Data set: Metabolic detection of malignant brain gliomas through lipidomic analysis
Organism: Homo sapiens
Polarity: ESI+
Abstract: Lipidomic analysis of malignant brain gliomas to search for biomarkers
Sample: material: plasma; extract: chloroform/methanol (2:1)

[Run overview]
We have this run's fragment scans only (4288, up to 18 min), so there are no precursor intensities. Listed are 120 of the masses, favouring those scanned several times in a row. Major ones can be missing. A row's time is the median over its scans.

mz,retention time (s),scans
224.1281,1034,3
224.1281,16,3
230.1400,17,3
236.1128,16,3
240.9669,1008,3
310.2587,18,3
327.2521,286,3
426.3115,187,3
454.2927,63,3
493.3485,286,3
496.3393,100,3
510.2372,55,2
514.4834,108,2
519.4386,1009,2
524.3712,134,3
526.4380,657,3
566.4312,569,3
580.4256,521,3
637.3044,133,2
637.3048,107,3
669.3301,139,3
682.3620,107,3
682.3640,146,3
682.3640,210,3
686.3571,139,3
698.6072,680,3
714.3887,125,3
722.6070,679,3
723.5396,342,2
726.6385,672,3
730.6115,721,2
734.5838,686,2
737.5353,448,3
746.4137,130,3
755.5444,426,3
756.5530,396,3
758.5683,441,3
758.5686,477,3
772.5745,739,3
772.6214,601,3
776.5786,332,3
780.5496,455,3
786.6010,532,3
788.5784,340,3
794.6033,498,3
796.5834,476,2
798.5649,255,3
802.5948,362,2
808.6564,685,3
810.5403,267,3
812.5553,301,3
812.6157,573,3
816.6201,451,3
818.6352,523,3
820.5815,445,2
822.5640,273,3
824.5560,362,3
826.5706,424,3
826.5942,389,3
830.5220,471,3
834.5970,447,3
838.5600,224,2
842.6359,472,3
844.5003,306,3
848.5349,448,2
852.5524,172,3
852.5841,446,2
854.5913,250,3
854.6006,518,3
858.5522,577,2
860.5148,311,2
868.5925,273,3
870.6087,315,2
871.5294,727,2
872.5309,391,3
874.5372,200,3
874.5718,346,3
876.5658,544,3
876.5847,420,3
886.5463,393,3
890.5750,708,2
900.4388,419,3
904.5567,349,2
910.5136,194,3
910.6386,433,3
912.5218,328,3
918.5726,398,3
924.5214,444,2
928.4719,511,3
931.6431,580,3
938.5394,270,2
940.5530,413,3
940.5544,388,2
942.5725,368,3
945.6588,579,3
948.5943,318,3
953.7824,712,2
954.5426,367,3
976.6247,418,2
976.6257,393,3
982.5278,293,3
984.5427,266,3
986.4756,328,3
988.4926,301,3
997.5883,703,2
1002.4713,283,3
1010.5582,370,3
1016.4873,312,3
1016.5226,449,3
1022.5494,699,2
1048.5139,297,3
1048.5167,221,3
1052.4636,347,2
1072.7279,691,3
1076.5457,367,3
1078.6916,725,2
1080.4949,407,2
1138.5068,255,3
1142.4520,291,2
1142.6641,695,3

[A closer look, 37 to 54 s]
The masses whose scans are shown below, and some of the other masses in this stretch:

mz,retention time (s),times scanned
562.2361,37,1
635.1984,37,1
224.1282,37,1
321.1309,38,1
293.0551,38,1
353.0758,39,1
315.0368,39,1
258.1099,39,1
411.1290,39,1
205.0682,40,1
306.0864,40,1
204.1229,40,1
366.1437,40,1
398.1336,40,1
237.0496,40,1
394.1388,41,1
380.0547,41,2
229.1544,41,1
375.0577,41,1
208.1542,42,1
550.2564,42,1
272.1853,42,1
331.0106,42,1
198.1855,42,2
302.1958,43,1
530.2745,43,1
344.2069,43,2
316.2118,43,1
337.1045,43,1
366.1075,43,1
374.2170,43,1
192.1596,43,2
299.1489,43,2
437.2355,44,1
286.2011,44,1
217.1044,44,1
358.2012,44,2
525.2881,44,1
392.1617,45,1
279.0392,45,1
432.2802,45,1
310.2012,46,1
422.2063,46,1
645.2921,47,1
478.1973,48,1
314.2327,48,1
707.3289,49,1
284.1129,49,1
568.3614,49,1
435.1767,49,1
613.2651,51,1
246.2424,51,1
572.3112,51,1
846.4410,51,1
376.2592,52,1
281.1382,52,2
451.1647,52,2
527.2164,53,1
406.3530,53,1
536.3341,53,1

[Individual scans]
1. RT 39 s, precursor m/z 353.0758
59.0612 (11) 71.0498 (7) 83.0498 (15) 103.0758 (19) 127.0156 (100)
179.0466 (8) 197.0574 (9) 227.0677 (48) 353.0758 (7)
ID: Likely formula C9H22O10P2 ([M+H]+, ion C9H23O10P2+). Estimated probability 0.92.
Peak formulas, by exact mass:
  71.0498 C4H7O+
  83.0498 C5H7O+
  103.0758 C5H11O2+
  127.0156 C2H8O4P+
  179.0466 C6H12O4P+
  197.0574 C6H14O5P+ loss of C3H9O5P
  227.0677 C7H16O6P+ loss of C2H7O4P
  353.0758 C9H23O10P2+ (precursor)
Possible structures for C9H22O10P2 [M+H]+ (probability):
  COP(=O)(OC)OCC(CO)(CO)COP(=O)(OC)OC (in silico) (0.21)
  something else (0.79)

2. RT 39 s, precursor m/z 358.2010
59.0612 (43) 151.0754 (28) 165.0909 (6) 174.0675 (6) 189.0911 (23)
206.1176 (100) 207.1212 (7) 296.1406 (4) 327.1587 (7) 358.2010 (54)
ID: The ion is C21H28NO4+. Estimated probability 1.00. Class: Isoquinolines and derivatives.
Peak formulas, by exact mass:
  151.0754 C9H11O2+
  165.0909 C10H13O2+ loss of C11H15NO2
  189.0911 C12H13O2+ loss of C9H15NO2
  206.1176 C12H16NO2+ loss of C9H12O2
  327.1587 C20H23O4+ loss of CH5N
  358.2010 C21H28NO4+ (precursor)

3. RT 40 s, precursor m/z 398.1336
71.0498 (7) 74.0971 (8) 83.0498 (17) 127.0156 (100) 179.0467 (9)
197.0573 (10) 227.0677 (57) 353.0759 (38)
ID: Likely formula C11H26O10P2 ([M+NH4]+, ion C11H30NO10P2+). Estimated probability 0.92.
Peak formulas, by exact mass:
  71.0498 C4H7O+
  83.0498 C5H7O+
  127.0156 C2H8O4P+
  179.0467 C6H12O4P+
  197.0573 C6H14O5P+
  227.0677 C7H16O6P+
  353.0759 C9H23O10P2+ loss of C2H7N
Possible structures for C11H26O10P2 [M+NH4]+ (probability):
  CCOP(=O)(OCC)OCC(CO)(CO)COP(=O)(OC)OC (in silico) (0.22)
  something else (0.78)

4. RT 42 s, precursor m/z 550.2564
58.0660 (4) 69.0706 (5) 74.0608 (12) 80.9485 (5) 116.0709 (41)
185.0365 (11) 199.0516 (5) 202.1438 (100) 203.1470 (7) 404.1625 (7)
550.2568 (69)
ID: Small ions: 116.0709 C5H10NO2+, 74.0608 C3H8NO+. No confident formula. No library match.

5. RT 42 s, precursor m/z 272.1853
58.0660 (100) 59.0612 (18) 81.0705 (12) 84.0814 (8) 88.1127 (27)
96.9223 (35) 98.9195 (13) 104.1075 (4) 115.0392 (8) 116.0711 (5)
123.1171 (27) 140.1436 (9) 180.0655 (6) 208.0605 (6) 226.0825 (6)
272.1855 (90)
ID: Likely formula C14H25NO4 ([M+H]+, ion C14H26NO4+). Estimated probability 0.95.
Peak formulas, by exact mass:
  58.0660 C3H8N+
  81.0705 C6H9+ loss of C8H17NO4
  84.0814 C5H10N+ loss of C9H16O4
  88.1127 C5H14N+ loss of C9H12O4
  104.1075 C5H14NO+ loss of C9H12O3
  115.0392 C5H7O3+ loss of C9H19NO
  116.0711 C5H10NO2+ loss of C9H16O2
  123.1171 C9H15+ loss of C5H11NO4
  140.1436 C9H18N+ loss of C5H8O4
  272.1855 C14H26NO4+ (precursor)
Possible structures for C14H25NO4 [M+H]+ (probability):
  CC1(C)CC(OC(=O)CCCC(=O)O)CC(C)(C)N1 (0.28)
  COC(=O)CCC(=O)OC1CC(C)(C)NC(C)(C)C1 (0.21)
  something else (0.51)

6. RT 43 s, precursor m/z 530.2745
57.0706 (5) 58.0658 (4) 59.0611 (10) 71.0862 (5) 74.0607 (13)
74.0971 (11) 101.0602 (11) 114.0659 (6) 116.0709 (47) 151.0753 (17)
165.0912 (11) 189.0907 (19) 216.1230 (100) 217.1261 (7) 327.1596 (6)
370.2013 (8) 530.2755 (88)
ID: Likely formula C29H40NO8 ([M]+, ion C29H40NO8+). Estimated probability 0.95. Class: Isoquinolines and derivatives.
Peak formulas, by exact mass:
  57.0706 C4H9+
  58.0658 C3H8N+
  71.0862 C5H11+
  74.0607 C3H8NO+
  74.0971 C4H12N+
  101.0602 C5H9O2+
  116.0709 C5H10NO2+
  151.0753 C9H11O2+
  165.0912 C10H13O2+
  189.0907 C12H13O2+
  216.1230 C10H18NO4+
  327.1596 C20H23O4+
  370.2013 C22H28NO4+ loss of C7H12O4
  530.2755 C29H40NO8+ (precursor)

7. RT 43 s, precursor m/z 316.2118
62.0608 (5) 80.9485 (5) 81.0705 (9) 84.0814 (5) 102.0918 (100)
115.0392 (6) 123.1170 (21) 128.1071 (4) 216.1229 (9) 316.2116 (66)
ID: Likely formula C16H29NO5 ([M+H]+, ion C16H30NO5+). Estimated probability 0.89. Class: Fatty Acyls.
Peak formulas, by exact mass:
  62.0608 C2H8NO+
  81.0705 C6H9+
  84.0814 C5H10N+
  102.0918 C5H12NO+
  115.0392 C5H7O3+
  123.1170 C9H15+ loss of C7H15NO5
  128.1071 C7H14NO+ loss of C9H16O4
  216.1229 C10H18NO4+ loss of C6H12O
  316.2116 C16H30NO5+ (precursor)
Possible structures for C16H29NO5 [M+H]+ (probability):
  COC(=O)CCC(=O)OCCN1C(C)(C)CC(O)CC1(C)C (0.11)
  CC1(C)CC(OC(=O)CCCC(=O)O)CC(C)(C)N1CCO (in silico) (0.03)
  COC(=O)CCC(=O)OC1CC(C)(C)N(CCO)C(C)(C)C1 (in silico) (0.03)
  something else (0.83)

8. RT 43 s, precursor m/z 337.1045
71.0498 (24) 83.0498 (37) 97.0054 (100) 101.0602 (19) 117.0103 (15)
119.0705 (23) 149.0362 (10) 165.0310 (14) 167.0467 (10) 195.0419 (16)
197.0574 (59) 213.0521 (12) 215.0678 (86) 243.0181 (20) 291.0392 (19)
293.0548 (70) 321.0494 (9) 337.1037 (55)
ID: Likely formula C15H22O6 ([M+K]+, ion C15H22KO6+). This ion alone may not settle the call. Estimated probability 0.85.
Peak formulas, by exact mass:
  71.0498 C4H7O+
  83.0498 C5H7O+
  97.0054 C3H6KO+
  101.0602 C5H9O2+
  117.0103 C6H6K+
  119.0705 C5H11O3+
  149.0362 C7H10KO+ loss of C8H12O5
  165.0310 C7H10KO2+ loss of C8H12O4
  167.0467 C7H12KO2+ loss of C8H10O4
  195.0419 C8H12KO3+ loss of C7H10O3
  197.0574 C8H14KO3+ loss of C7H8O3
  213.0521 C8H14KO4+ loss of C7H8O2
  215.0678 C8H16KO4+ loss of C7H6O2
  337.1037 C15H22KO6+ (precursor)

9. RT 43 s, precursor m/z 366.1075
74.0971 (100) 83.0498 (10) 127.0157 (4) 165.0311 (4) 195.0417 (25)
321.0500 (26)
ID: Precursor loses C2H7N to 321.0500. Small ions: 74.0971 C4H12N+. Formula candidates: C15H22NNaO6P+, score 0.08. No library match.

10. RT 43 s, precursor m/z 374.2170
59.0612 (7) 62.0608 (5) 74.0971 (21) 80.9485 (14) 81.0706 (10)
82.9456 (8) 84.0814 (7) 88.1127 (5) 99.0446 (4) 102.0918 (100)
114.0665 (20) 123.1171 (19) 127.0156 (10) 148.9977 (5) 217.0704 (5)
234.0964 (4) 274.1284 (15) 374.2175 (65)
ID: Likely formula C18H31NO7 ([M+H]+, ion C18H32NO7+). Estimated probability 0.74.
Peak formulas, by exact mass:
  62.0608 C2H8NO+
  74.0971 C4H12N+
  81.0706 C6H9+
  84.0814 C5H10N+
  88.1127 C5H14N+
  99.0446 C5H7O2+
  102.0918 C5H12NO+
  123.1171 C9H15+
  217.0704 C9H13O6+ loss of C9H19NO
  234.0964 C9H16NO6+ loss of C9H16O
  274.1284 C12H20NO6+ loss of C6H12O
  374.2175 C18H32NO7+ (precursor)

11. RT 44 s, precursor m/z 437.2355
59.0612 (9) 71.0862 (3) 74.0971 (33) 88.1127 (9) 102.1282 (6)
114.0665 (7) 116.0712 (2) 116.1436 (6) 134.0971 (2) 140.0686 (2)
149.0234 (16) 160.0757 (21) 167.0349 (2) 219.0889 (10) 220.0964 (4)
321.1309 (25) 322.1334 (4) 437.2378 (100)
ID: Small ions: 116.1436 C7H18N+, 116.0712 C5H10NO2+, 102.1282 C6H16N+, 88.1127 C5H14N+, 74.0971 C4H12N+, 71.0862 C5H11+, 59.0612 C2H7N2+. No confident formula. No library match.

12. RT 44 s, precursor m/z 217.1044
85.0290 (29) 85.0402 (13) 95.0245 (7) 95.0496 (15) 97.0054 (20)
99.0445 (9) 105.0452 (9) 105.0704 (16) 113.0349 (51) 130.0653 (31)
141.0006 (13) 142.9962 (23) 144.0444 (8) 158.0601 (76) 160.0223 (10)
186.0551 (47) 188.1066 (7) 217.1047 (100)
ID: Small ions: 105.0704 C8H9+. No confident formula. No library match.

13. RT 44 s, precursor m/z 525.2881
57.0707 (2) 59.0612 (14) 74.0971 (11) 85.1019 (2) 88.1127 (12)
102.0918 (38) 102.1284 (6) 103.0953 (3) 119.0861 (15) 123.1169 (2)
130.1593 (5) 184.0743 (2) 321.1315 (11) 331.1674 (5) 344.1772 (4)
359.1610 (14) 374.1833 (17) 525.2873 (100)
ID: Tentative composition C22H46NaO12+. This ion alone may not settle the call. Much of the strong signal is not assigned to this ion.

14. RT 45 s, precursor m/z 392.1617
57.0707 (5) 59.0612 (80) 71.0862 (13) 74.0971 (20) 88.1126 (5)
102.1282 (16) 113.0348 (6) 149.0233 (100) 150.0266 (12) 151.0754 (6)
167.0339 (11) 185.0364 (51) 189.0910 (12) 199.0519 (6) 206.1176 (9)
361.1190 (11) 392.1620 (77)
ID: Likely formula C21H26ClNO4 ([M+H]+, ion C21H27ClNO4+). Estimated probability 0.96. Class: Isoquinolines and derivatives.
Peak formulas, by exact mass:
  57.0707 C4H9+
  71.0862 C5H11+
  74.0971 C4H12N+
  88.1126 C5H14N+
  102.1282 C6H16N+
  149.0233 C8H5O3+
  151.0754 C9H11O2+
  167.0339 C8H7O4+
  185.0364 C9H10ClO2+
  189.0910 C12H13O2+
  199.0519 C10H12ClO2+ loss of C11H15NO2
  206.1176 C12H16NO2+ loss of C9H11ClO2
  361.1190 C20H22ClO4+ loss of CH5N
  392.1620 C21H27ClNO4+ (precursor)
Possible structures for C21H26ClNO4 [M+H]+ (probability):
  COc1cc(Cl)c(CC2c3cc(OC)c(OC)cc3CCN2C)cc1OC (0.15)
  COc1cc2c(cc1OC)C(Cc1ccc(OC)c(OC)c1Cl)N(C)CC2 (in silico) (0.04)
  something else (0.81)

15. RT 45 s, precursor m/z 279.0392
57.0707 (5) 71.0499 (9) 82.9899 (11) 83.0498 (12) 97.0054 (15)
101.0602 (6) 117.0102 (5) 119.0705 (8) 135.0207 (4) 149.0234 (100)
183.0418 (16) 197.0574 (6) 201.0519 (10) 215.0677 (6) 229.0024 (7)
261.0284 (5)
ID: Tentative composition C6H17O8P2+. Much of the strong signal is not assigned to this ion.

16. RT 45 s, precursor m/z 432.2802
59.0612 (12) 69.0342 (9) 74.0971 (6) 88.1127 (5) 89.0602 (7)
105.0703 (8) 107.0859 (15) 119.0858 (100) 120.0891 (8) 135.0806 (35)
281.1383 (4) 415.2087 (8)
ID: Small ions: 119.0858 C9H11+, 107.0859 C8H11+, 105.0703 C8H9+, 89.0602 C4H9O2+, 74.0971 C4H12N+, 69.0342 C4H5O+, 59.0612 C2H7N2+. Formula candidates: C19H38N5O6+, score 0.25. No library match.

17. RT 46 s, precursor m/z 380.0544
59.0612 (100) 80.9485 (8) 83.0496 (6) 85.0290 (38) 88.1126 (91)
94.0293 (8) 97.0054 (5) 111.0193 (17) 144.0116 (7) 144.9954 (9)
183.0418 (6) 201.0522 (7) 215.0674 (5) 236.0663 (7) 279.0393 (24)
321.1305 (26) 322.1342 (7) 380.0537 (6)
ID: Small ions: 88.1126 C5H14N+, 85.0290 C4H5O2+, 59.0612 C2H7N2+. Formula candidates: C15H14N3O7S+, score 0.49. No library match.

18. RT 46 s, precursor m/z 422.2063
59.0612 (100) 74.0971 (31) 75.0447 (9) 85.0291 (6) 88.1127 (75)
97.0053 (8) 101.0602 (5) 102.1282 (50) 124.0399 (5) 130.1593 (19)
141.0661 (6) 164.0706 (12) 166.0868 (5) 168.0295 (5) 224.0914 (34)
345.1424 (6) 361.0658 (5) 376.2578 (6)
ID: Small ions: 130.1593 C8H20N+, 102.1282 C6H16N+, 88.1127 C5H14N+, 85.0291 C4H5O2+, 75.0447 C3H7O2+, 74.0971 C4H12N+, 59.0612 C2H7N2+. Formula candidates: C24H28N3O4+, score 0.37. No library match.

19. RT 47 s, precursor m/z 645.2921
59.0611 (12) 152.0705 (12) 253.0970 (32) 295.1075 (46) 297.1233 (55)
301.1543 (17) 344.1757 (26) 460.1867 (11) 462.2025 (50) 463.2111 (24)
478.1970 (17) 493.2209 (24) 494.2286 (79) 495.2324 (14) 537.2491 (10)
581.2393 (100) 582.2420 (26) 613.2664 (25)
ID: Likely formula C35H40N4O8 ([M+H]+, ion C35H41N4O8+). Estimated probability 0.75.
Peak formulas, by exact mass:
  59.0611 C2H7N2+
  152.0705 C8H10NO2+
  253.0970 C15H13N2O2+
  295.1075 C17H15N2O3+
  297.1233 C17H17N2O3+
  301.1543 C17H21N2O3+
  344.1757 C22H22N3O+
  460.1867 C26H26N3O5+ loss of C9H15NO3
  462.2025 C26H28N3O5+ loss of C9H13NO3
  478.1970 C26H28N3O6+ loss of C9H13NO2
  493.2209 C29H33O7+ loss of C6H8N4O
  494.2286 C27H32N3O6+ loss of C8H9NO2
  581.2393 C33H33N4O6+
  613.2664 C34H37N4O7+ loss of CH4O
Possible structures for C35H40N4O8 [M+H]+ (probability):
  C=CC1=C(C)C(=C(OC)c2[nH]c(C(OC)c3[nH]c(C=C4NC(=O)C(C)=C4C=C)c(C)c3CCC(=O)O)c(CCC(=O)O)c2C)NC1=O (0.19)
  something else (0.81)

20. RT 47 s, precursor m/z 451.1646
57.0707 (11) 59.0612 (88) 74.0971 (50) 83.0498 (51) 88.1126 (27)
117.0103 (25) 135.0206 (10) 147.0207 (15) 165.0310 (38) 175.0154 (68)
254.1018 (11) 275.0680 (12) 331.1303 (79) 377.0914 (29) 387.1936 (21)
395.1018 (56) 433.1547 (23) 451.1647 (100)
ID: Precursor loses H2O to 433.1547, C4H8 to 395.1018. Small ions: 88.1126 C5H14N+, 74.0971 C4H12N+, 59.0612 C2H7N2+, 57.0707 C4H9+. Formula candidates: C21H28N2O7P+, score 0.14. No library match.

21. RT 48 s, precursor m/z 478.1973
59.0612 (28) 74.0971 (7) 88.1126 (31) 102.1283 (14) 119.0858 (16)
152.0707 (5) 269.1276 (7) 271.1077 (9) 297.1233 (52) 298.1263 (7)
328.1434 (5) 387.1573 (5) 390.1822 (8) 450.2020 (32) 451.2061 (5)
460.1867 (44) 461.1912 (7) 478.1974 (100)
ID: Precursor loses H2O to 460.1867, CO to 450.2020. Formula candidates: C26H28N3O6+, score 0.79. Top candidate: [M+H]+ of C26H27N3O6. Assuming C26H28N3O6+: fragments: 460.1867 C26H26N3O5+, 450.2020 C25H28N3O5+, 390.1822 C23H24N3O3+, 387.1573 C20H23N2O6+, 328.1434 C21H18N3O+, 297.1233 C17H17N2O3+, 271.1077 C15H15N2O3+, 269.1276 C16H17N2O2+, 152.0707 C8H10NO2+, 119.0858 C9H11+, 102.1283 C6H16N+, 88.1126 C5H14N+, 74.0971 C4H12N+, 59.0612 C2H7N2+. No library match.

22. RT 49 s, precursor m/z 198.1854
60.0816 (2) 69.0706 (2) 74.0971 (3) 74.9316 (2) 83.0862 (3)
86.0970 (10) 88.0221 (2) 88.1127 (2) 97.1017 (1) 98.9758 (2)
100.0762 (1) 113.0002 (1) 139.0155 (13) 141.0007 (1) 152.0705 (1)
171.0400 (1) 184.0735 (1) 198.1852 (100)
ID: Tentative composition C12H24NO+. A better scan would help confirm this. Estimated probability 0.74.
Peak formulas, by exact mass:
  60.0816 C3H10N+ loss of C9H14O
  69.0706 C5H9+ loss of C7H15NO
  74.0971 C4H12N+ loss of C8H12O
  83.0862 C6H11+ loss of C6H13NO
  86.0970 C5H12N+ loss of C7H12O
  88.1127 C5H14N+ loss of C7H10O
  97.1017 C7H13+ loss of C5H11NO
  100.0762 C5H10NO+ loss of C7H14
  198.1852 C12H24NO+ (precursor)

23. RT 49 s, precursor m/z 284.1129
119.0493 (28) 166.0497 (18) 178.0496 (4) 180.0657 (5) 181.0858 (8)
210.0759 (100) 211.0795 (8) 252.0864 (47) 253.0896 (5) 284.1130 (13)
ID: Likely formula C13H17NO6 ([M+H]+, ion C13H18NO6+). Estimated probability 0.94.
Peak formulas, by exact mass:
  119.0493 C8H7O+ loss of C5H11NO5
  166.0497 C8H8NO3+ loss of C5H10O3
  178.0496 C9H8NO3+ loss of C4H10O3
  180.0657 C9H10NO3+ loss of C4H8O3
  181.0858 C10H13O3+ loss of C3H5NO3
  210.0759 C10H12NO4+ loss of C3H6O2
  252.0864 C12H14NO5+ loss of CH4O
  284.1130 C13H18NO6+ (precursor)

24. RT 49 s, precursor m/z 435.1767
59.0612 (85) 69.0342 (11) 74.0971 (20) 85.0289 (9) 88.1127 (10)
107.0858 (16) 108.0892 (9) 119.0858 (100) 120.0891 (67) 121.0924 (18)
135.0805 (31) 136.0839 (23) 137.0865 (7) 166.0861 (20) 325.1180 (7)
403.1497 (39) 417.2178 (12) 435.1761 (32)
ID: Small ions: 119.0858 C9H11+, 107.0858 C8H11+, 88.1127 C5H14N+, 85.0289 C4H5O2+, 74.0971 C4H12N+, 69.0342 C4H5O+, 59.0612 C2H7N2+. Formula candidates: C21H27N2O8+, score 0.18. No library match.

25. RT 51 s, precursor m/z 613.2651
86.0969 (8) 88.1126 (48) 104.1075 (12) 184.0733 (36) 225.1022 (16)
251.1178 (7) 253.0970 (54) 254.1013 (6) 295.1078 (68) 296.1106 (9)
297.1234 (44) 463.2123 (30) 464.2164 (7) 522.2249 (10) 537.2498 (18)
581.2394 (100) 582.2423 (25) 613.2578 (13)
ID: Precursor loses CH4O to 581.2394. Small ions: 104.1075 C5H14NO+, 88.1126 C5H14N+, 86.0969 C5H12N+. No confident formula. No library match.

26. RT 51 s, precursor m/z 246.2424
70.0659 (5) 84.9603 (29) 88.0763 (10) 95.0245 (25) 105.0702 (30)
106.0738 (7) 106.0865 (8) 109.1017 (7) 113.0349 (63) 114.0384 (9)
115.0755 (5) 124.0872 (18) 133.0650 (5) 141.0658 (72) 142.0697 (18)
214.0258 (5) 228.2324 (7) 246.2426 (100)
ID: The ion is C14H32NO2+. Much of the strong signal is not assigned to this ion.

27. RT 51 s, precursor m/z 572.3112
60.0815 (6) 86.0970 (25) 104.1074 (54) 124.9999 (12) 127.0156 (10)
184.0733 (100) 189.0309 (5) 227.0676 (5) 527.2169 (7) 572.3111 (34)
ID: Small ions: 104.1074 C5H14NO+, 86.0970 C5H12N+, 60.0815 C3H10N+. Commonly read as 104.1074 (choline), though other structures fit. No confident formula. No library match.

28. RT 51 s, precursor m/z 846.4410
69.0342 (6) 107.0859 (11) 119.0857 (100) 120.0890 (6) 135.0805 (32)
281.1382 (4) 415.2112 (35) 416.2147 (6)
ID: Small ions: 119.0857 C9H11+, 107.0859 C8H11+, 69.0342 C4H5O+. No confident formula. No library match.

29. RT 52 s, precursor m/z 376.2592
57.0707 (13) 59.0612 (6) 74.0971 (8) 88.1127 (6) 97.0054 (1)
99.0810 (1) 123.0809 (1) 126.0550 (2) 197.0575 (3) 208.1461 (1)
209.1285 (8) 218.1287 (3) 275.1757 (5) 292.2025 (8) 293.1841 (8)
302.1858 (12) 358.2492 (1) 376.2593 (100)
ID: Likely formula C21H33N3O3 ([M+H]+, ion C21H34N3O3+). Estimated probability 0.94.
Peak formulas, by exact mass:
  57.0707 C4H9+
  59.0612 C2H7N2+
  74.0971 C4H12N+
  88.1127 C5H14N+
  99.0810 C6H11O+
  123.0809 C8H11O+
  126.0550 C6H8NO2+
  208.1461 C11H18N3O+ loss of C10H16O2
  209.1285 C11H17N2O2+ loss of C10H17NO
  218.1287 C12H16N3O+ loss of C9H18O2
  275.1757 C16H23N2O2+ loss of C5H11NO
  292.2025 C16H26N3O2+ loss of C5H8O
  302.1858 C17H24N3O2+ loss of C4H10O
  358.2492 C21H32N3O2+ loss of H2O
  376.2593 C21H34N3O3+ (precursor)
Possible structures for C21H33N3O3 [M+H]+ (probability):
  CC(C)(C)C(=O)Nc1cc(NC(=O)C(C)(C)C)cc(NC(=O)C(C)(C)C)c1 (0.44)
  N-[3,5-bis(2-methylbutanoylamino)phenyl]-2-methylbutanamide, CCC(C)C(=O)Nc1cc(NC(=O)C(C)CC)cc(NC(=O)C(C)CC)c1 (0.04)
  CC(C)(C)C(=O)Nc1cccc(NC(=O)C(C)(C)C)c1NC(=O)C(C)(C)C (0.04)
  something else (0.48)

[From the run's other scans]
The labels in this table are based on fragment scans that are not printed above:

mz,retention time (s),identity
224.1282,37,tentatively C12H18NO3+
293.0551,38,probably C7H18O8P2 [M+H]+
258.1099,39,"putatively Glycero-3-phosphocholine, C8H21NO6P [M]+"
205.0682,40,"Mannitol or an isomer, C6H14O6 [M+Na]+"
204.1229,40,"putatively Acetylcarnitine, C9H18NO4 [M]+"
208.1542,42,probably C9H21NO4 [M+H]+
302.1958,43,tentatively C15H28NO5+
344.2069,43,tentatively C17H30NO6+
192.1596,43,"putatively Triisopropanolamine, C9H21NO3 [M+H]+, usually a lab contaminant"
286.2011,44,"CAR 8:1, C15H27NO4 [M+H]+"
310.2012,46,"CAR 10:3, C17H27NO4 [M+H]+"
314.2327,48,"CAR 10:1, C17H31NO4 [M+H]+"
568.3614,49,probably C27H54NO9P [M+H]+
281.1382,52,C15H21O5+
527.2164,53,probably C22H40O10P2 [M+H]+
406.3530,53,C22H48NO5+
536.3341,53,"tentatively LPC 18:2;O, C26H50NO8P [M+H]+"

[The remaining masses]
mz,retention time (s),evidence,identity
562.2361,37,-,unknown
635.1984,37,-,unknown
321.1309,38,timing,probably [M+Na]+ of the molecule that gives 337.1045 (C15H22O6)
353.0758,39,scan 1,probably C9H22O10P2 [M+H]+
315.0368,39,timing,probably [M+Na]+ of the molecule that gives 293.0551 (C7H18O8P2)
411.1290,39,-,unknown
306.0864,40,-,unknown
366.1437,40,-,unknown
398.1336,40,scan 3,probably C11H26O10P2 [M+NH4]+
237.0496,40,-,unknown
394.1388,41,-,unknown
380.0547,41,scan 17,unknown
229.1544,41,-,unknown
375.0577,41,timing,probably [M+Na]+ of the molecule that gives 353.0758 (C9H22O10P2)
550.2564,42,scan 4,unknown
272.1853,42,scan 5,probably C14H25NO4 [M+H]+
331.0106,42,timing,probably [M+K]+ of the molecule that gives 293.0551 (C7H18O8P2)
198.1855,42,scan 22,tentatively C12H24NO+
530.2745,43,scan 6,probably C29H40NO8 [M]+
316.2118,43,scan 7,probably C16H29NO5 [M+H]+
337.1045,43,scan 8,probably C15H22O6 [M+K]+
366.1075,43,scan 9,unknown
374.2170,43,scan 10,probably C18H31NO7 [M+H]+
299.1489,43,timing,probably [M+H]+ of the molecule that gives 337.1045 (C15H22O6)
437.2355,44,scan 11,unknown
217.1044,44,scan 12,unknown
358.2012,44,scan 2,C21H28NO4+
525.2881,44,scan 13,tentatively C22H46NaO12+ (the spectrum may be mixed)
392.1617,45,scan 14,probably C21H26ClNO4 [M+H]+
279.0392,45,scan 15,tentatively C6H17O8P2+ (the spectrum may be mixed)
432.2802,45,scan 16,unknown
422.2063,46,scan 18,unknown
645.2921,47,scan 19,probably C35H40N4O8 [M+H]+
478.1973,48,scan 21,unknown
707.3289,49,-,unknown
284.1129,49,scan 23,probably C13H17NO6 [M+H]+
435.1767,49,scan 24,unknown
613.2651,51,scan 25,unknown
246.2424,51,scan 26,probably C14H32NO2+ (the spectrum may be mixed)
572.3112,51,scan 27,unknown
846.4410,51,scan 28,unknown
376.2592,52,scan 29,probably C21H33N3O3 [M+H]+
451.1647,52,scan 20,unknown

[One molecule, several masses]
- At 38 s, 3 masses probably come from one molecule, C7H18O8P2: 293.0551 [M+H]+, 315.0368 [M+Na]+ and 331.0106 [M+K]+.
- At 39 s, 2 masses probably come from one molecule, C9H22O10P2: 353.0758 [M+H]+ and 375.0577 [M+Na]+.
- At 43 s, 3 masses probably come from one molecule, C15H22O6: 337.1045 [M+K]+, 299.1489 [M+H]+ and 321.1309 [M+Na]+.